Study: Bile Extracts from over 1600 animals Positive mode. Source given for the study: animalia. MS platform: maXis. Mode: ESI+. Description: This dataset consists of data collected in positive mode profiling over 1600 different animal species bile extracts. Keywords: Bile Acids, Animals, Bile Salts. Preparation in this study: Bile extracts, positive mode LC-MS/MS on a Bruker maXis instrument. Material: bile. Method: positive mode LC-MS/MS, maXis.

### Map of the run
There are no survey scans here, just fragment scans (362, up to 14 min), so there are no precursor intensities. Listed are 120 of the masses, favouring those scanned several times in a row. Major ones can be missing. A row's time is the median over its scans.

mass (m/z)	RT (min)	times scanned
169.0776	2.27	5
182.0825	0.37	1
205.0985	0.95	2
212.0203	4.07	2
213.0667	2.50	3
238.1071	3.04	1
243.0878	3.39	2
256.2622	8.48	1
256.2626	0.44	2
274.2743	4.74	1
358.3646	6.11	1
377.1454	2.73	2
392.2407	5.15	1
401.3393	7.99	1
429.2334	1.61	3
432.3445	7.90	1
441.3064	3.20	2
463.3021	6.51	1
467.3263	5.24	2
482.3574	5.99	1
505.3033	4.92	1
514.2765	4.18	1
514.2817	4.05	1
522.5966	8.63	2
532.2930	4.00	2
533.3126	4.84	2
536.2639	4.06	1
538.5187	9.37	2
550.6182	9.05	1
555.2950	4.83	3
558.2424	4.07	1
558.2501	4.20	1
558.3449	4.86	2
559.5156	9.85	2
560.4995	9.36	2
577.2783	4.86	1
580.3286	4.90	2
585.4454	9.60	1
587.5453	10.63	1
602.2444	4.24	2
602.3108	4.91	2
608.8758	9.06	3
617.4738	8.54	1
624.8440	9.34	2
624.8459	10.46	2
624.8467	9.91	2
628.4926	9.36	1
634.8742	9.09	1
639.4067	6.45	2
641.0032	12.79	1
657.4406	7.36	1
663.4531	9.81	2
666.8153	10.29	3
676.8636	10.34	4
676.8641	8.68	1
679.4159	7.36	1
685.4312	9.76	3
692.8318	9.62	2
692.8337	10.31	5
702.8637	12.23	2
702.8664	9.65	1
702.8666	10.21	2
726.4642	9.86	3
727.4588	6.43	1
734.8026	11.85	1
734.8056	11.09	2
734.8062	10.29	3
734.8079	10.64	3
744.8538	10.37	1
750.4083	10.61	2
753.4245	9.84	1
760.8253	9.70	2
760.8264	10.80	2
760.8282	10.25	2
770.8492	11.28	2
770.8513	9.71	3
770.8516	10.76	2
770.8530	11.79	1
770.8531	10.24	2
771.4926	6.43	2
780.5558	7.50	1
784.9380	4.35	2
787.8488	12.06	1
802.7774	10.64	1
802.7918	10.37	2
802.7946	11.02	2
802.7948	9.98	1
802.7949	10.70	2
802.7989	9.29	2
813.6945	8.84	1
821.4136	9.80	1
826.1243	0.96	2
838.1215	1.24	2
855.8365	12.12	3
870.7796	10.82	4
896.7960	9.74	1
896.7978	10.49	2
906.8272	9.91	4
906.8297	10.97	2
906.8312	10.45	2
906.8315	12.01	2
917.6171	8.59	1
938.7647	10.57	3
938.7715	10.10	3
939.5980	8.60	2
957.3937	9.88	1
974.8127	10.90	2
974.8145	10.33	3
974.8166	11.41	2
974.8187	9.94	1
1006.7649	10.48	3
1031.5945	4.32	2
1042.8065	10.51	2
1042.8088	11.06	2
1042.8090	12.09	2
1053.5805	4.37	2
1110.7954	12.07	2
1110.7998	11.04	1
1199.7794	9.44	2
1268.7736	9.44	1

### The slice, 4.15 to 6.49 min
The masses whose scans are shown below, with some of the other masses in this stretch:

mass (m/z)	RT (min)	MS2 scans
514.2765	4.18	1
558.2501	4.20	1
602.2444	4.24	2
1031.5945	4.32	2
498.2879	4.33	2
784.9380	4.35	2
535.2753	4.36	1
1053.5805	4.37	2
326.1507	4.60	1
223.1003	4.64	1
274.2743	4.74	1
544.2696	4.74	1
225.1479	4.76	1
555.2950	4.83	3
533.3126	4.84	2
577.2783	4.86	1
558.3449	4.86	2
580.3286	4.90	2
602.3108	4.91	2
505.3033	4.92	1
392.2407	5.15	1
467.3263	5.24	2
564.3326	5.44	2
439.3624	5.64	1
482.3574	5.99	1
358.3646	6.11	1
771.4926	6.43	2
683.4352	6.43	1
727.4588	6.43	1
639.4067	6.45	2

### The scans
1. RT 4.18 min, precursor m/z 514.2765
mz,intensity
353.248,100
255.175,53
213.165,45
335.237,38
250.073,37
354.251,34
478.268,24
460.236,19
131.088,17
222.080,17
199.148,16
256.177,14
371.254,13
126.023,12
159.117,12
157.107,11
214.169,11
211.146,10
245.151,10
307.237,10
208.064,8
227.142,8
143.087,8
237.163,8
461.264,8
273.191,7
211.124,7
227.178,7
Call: Ion C26H44NO7S+, likely [M+H]+ of C26H43NO7S; structure open. Likely class: Steroids and steroid derivatives. A better scan would help confirm this.
Annotated peaks:
460.236 C22H38NO7S+ (C4H6 lost)
250.073 C9H16NO5S+
245.151 C16H21O2+
237.163 C18H21+
227.178 C17H23+
227.142 C16H19O+
222.080 C8H16NO4S+
211.146 C16H19+
208.064 C7H14NO4S+
199.148 C15H19+
159.117 C12H15+
143.087 C11H11+
131.088 C7H15S+
126.023 C2H8NO3S+

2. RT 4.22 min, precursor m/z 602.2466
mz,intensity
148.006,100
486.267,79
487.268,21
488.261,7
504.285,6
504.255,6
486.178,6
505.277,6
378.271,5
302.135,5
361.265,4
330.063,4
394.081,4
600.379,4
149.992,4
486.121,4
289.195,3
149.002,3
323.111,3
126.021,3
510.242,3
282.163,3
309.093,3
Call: Tentatively Taurochenodeoxycholic acid 3-sulfate, CC(CCC(=O)NCCS(=O)(=O)O)C1CCC2C3C(O)CC4CC(OS(=O)(=O)O)CCC4(C)C3CCC12C or a related isomer (C26H45NO9S2, [M+Na]+). A better scan would help confirm this.
Annotated peaks:
505.277 C26H42NaO8+ (H3NOS2 lost)
302.135 C15H21NNaO4+
148.006 C4H6NO3S+
Ranked candidates for C26H45NO9S2 [M+Na]+:
0.10 Taurochenodeoxycholic acid 3-sulfate, CC(CCC(=O)NCCS(=O)(=O)O)C1CCC2C3C(O)CC4CC(OS(=O)(=O)O)CCC4(C)C3CCC12C
0.04 Taurochenodeoxycholic acid 7-sulfate, CC(CCC(=O)NCCS(=O)(=O)O)C1CCC2C3C(OS(=O)(=O)O)CC4CC(O)CCC4(C)C3CCC12C
0.86 not listed

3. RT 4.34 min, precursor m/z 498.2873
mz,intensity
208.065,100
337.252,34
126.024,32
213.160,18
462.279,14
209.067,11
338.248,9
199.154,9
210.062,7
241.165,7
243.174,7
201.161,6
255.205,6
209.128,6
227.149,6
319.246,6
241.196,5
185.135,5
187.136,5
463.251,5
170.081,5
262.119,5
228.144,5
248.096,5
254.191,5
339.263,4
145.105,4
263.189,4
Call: Ion C26H44NO6S+, likely [M+H]+ of C26H43NO6S; structure open. Likely class: Steroids and steroid derivatives.
Annotated peaks:
463.251 C26H39O5S+ (H2O + NH3 lost)
337.252 C24H33O+
248.096 C10H18NO4S+
243.174 C17H23O+
208.065 C7H14NO4S+
185.135 C11H21S+
170.081 C8H12NO3+
145.105 C8H17S+

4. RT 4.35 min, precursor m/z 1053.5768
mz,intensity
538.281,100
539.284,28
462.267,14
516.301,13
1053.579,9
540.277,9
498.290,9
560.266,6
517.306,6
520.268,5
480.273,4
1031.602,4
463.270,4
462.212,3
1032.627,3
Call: The ion is C52H90N2NaO14S2+. Some main peaks are unassigned, so the spectrum may be mixed.

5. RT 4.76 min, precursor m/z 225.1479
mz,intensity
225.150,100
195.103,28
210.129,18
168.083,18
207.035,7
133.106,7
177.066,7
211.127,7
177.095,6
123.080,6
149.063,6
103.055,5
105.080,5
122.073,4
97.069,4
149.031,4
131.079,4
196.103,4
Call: The ion is C13H21O3+. A better scan would help confirm this.

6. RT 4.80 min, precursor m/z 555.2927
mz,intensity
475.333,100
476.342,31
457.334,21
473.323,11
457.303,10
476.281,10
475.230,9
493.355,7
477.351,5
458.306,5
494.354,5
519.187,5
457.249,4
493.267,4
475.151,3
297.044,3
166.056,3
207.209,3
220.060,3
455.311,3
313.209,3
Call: The ion is C27H48NaO8S+. A better scan would help confirm this. Some main peaks are unassigned, so the spectrum may be mixed.

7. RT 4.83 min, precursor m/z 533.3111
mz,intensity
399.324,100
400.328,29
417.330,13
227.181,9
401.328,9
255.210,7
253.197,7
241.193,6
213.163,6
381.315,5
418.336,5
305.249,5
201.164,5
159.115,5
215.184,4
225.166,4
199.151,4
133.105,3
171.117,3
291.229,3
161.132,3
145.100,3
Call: The ion is C27H49O8S+. Some main peaks are unassigned, so the spectrum may be mixed.

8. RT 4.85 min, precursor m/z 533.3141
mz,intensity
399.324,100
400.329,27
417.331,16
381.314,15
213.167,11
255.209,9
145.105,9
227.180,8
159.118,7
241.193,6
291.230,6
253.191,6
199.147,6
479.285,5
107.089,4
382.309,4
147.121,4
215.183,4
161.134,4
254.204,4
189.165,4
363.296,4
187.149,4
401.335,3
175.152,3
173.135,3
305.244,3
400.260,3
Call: The ion is C27H49O8S+. Some main peaks are unassigned, so the spectrum may be mixed.

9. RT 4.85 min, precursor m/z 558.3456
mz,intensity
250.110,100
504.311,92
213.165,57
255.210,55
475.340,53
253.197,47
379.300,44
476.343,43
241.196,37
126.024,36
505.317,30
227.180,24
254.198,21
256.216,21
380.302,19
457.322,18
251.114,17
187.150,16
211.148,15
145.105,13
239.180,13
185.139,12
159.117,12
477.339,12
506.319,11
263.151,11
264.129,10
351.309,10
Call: Tentatively CC(CCCC(C)C1CCC2C3C(O)CC4CC(O)CCC4(C)C3CC(O)C12C)C(=O)NCCS(=O)(=O)O or a related isomer (C29H51NO7S, [M+H]+). Likely class: Steroids and steroid derivatives.
Annotated peaks:
504.311 C29H46NO4S+ (3 H2O lost)
476.343 C25H50NO5S+ (C4H2O2 lost)
351.309 C23H43S+
255.210 C19H27+
250.110 C10H20NO4S+
227.180 C17H23+
211.148 C16H19+
187.150 C11H23S+
159.117 C12H15+
145.105 C8H17S+
Ranked candidates for C29H51NO7S [M+H]+:
0.27 CC(CCCC(C)C1CCC2C3C(O)CC4CC(O)CCC4(C)C3CC(O)C12C)C(=O)NCCS(=O)(=O)O
0.06 CC(CCCC(C)C1C(O)CC2C3C(O)CC4CC(O)CCC4(C)C3CCC21C)C(=O)NCCS(=O)(=O)O (in silico)
0.05 CC(CCCC(C)C1CCC2C3C(O)CC4CC(O)CC(O)C4(C)C3CCC12C)C(=O)NCCS(=O)(=O)O
0.62 not listed

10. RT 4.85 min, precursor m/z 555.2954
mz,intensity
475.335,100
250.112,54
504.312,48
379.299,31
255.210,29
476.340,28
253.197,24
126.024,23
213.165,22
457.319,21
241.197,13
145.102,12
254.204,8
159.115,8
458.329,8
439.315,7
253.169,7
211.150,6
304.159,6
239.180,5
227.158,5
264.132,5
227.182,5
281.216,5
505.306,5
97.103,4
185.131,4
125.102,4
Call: Ion C27H48NaO8S+, likely [M+Na]+ of C27H48O8S; structure open. Likely class: Steroids and steroid derivatives.
Annotated peaks:
475.335 C27H48NaO5+ (SO3 lost)
457.319 C25H45O7+ (C2H3NaOS lost)
241.197 C15H29S+
227.182 C14H27S+
145.102 C11H13+

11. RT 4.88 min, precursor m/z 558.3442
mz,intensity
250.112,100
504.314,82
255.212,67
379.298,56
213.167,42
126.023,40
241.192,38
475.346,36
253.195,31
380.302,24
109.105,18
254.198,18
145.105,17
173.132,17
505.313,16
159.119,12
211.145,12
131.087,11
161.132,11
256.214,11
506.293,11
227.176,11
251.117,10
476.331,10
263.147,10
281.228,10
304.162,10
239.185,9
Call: Tentatively CC(CCCC(C)C1CCC2C3C(O)CC4CC(O)CCC4(C)C3CC(O)C12C)C(=O)NCCS(=O)(=O)O or a related isomer (C29H51NO7S, [M+H]+). Likely class: Steroids and steroid derivatives.
Annotated peaks:
506.293 C28H44NO5S+
504.314 C29H46NO4S+ (3 H2O lost)
475.346 C26H51O5S+ (C3HNO2 lost)
379.298 C27H39O+
253.195 C19H25+
250.112 C10H20NO4S+
213.167 C13H25S+
173.132 C13H17+
161.132 C12H17+
159.119 C9H19S+
145.105 C8H17S+
131.087 C7H15S+
Ranked candidates for C29H51NO7S [M+H]+:
0.27 CC(CCCC(C)C1CCC2C3C(O)CC4CC(O)CCC4(C)C3CC(O)C12C)C(=O)NCCS(=O)(=O)O
0.06 CC(CCCC(C)C1C(O)CC2C3C(O)CC4CC(O)CCC4(C)C3CCC21C)C(=O)NCCS(=O)(=O)O (in silico)
0.05 CC(CCCC(C)C1CCC2C3C(O)CC4CC(O)CC(O)C4(C)C3CCC12C)C(=O)NCCS(=O)(=O)O
0.62 not listed

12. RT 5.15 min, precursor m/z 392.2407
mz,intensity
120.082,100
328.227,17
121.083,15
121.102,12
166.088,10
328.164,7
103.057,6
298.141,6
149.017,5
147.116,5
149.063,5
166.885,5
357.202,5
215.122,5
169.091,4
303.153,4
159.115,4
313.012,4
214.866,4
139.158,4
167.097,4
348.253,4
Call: Ion C22H34NO5+, likely [M+H]+ of C22H33NO5; structure open. Some main peaks are unassigned, so the spectrum may be mixed.

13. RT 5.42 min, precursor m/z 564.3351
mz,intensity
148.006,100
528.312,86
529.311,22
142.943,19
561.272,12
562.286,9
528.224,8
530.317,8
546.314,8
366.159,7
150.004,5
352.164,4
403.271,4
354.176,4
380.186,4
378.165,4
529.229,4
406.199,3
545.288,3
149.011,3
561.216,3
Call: Ion C29H51NNaO6S+, likely [M+Na]+ of C29H51NO6S; structure open. Likely class: Steroids and steroid derivatives. A better scan would help confirm this.
Annotated peaks:
150.004 C3H4NO6+
148.006 C4H6NO3S+
Ranked candidates for C29H51NO6S [M+Na]+:
0.29 3alpha,7alpha-dihydroxy-5beta-cholestan-26-oyl taurine, CC(CCCC(C)C1CCC2C3C(O)CC4CC(O)CCC4(C)C3CCC12C)C(=O)NCCS(=O)(=O)O
0.03 CC(CCCCCC(=O)NCCS(=O)(=O)O)C1CCC2C3CCC4CC(O)CCC4(C)C3CC(O)C12C (in silico)
0.68 not listed

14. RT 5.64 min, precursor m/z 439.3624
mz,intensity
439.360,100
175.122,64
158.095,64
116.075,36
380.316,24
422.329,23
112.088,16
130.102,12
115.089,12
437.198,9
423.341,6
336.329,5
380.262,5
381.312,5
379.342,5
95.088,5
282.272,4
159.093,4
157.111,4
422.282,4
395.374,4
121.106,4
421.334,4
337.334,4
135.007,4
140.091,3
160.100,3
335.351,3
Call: Likely the lipid FA 18:1 amide of arginine (C24H46N4O3, [M+H]+).
Annotated peaks:
439.360 C24H47N4O3+ (precursor)
395.374 C23H47N4O+ (CO2 lost)
381.312 C22H41N2O3+ (C2H6N2 lost)
380.316 C23H42NO3+ (CH5N3 lost)
379.342 C22H43N4O+ (C2H4O2 lost)
337.334 C20H41N4+
175.122 C11H15N2+
159.093 C10H11N2+
158.095 C11H12N+

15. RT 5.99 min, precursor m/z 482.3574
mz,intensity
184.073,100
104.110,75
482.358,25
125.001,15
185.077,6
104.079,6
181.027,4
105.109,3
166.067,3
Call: The ion is C24H53NO6P+. Likely class: Glycerophospholipids. A better scan would help confirm this.
Annotated peaks:
482.358 C24H53NO6P+ (precursor)
184.073 C5H15NO4P+
125.001 C2H6O4P+

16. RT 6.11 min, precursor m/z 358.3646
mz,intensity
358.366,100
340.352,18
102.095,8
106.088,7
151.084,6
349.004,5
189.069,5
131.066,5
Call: The ion is C22H48NO2+. A better scan would help confirm this.

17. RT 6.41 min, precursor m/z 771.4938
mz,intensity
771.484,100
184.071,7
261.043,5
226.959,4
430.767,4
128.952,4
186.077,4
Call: Best ion formula, uncertain: C40H72N2O10P+. A better scan would help confirm this.

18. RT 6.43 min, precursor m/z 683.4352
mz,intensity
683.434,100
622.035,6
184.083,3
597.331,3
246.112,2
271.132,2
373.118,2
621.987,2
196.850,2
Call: Best ion formula, uncertain: C35H64NaO11+. Another ion of the same compound would help confirm this.

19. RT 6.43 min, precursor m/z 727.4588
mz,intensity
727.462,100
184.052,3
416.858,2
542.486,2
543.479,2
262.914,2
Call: Tentatively CCCCCCCCCc1ccc(OCCOCCOCCOCCOCCOCCOCCOCCOCCOCCOCCO)cc1 (C37H68O12, [M+Na]+). Another ion of the same compound would help confirm this.

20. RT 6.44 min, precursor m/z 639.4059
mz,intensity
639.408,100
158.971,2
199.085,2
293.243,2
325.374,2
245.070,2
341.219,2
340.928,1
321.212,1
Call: Best ion formula, uncertain: C33H60NaO10+. A better scan would help confirm this.

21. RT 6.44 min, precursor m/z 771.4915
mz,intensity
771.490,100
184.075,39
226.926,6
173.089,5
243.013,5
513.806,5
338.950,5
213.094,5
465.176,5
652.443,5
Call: Likely the lipid PS 34:5 (C40H68NO10P, [M+NH4]+).
Annotated peaks:
771.490 C40H72N2O10P+ (precursor)
213.094 C7H17O7+
184.075 C12H10NO+

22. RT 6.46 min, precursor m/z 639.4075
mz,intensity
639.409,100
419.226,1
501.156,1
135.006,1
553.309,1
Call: Ion C33H60NaO10+, likely [M+Na]+ of C33H60O10; structure open. A better scan would help confirm this.
Annotated peaks:
639.409 C33H60NaO10+ (precursor)
135.006 C5H4NaO3+

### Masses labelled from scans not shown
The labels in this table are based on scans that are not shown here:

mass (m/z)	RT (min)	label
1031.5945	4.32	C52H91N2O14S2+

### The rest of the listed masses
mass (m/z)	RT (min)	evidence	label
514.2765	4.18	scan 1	probably C26H43NO7S [M+H]+
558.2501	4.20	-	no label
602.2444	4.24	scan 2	tentatively Taurochenodeoxycholic acid 3-sulfate or an isomer, C26H45NO9S2 [M+Na]+
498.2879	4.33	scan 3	probably C26H43NO6S [M+H]+
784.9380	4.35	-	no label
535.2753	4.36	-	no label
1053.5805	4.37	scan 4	probably C52H90N2NaO14S2+ (the spectrum may be mixed)
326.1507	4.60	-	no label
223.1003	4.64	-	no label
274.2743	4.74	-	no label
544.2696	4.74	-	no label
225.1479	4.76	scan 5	probably C13H21O3+
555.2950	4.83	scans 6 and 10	probably C27H48O8S [M+Na]+
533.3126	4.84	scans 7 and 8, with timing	probably [M+H]+ of the molecule that gives 555.2950 (C27H48O8S)
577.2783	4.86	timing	probably [M+2Na-H]+ of the molecule that gives 555.2950 (C27H48O8S)
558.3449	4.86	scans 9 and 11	tentatively CC(CCCC(C)C1CCC2C3C(O)CC4CC(O)CCC4(C)C3CC(O)C12C)C(=O)NCCS(=O)(=O)O or an isomer, C29H51NO7S [M+H]+
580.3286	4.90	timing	probably [M+Na]+ of the molecule that gives 558.3449 (C29H51NO7S)
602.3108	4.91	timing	probably [M+2Na-H]+ of the molecule that gives 558.3449 (C29H51NO7S)
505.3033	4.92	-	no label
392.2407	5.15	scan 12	probably C22H33NO5 [M+H]+ (the spectrum may be mixed)
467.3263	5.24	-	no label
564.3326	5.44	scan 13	probably C29H51NO6S [M+Na]+
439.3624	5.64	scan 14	likely FA 18:1 amide of arginine, C24H46N4O3 [M+H]+
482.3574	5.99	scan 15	probably C24H53NO6P+
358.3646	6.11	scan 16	probably C22H48NO2+
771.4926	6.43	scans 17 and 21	likely PS 34:5, C40H68NO10P [M+NH4]+
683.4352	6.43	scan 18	tentatively C35H64NaO11+
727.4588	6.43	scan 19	tentatively CCCCCCCCCc1ccc(OCCOCCOCCOCCOCCOCCOCCOCCOCCOCCOCCO)cc1, C37H68O12 [M+Na]+, usually a lab contaminant
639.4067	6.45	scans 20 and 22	probably C33H60O10 [M+Na]+

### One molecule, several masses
- At 4.83 min, 3 masses probably come from one molecule, C27H48O8S: 555.2950 [M+Na]+, 533.3126 [M+H]+ and 577.2783 [M+2Na-H]+.
- At 4.86 min, 3 masses probably come from one molecule, tentatively CC(CCCC(C)C1CCC2C3C(O)CC4CC(O)CCC4(C)C3CC(O)C12C)C(=O)NCCS(=O)(=O)O or an isomer (C29H51NO7S): 558.3449 [M+H]+, 580.3286 [M+Na]+ and 602.3108 [M+2Na-H]+.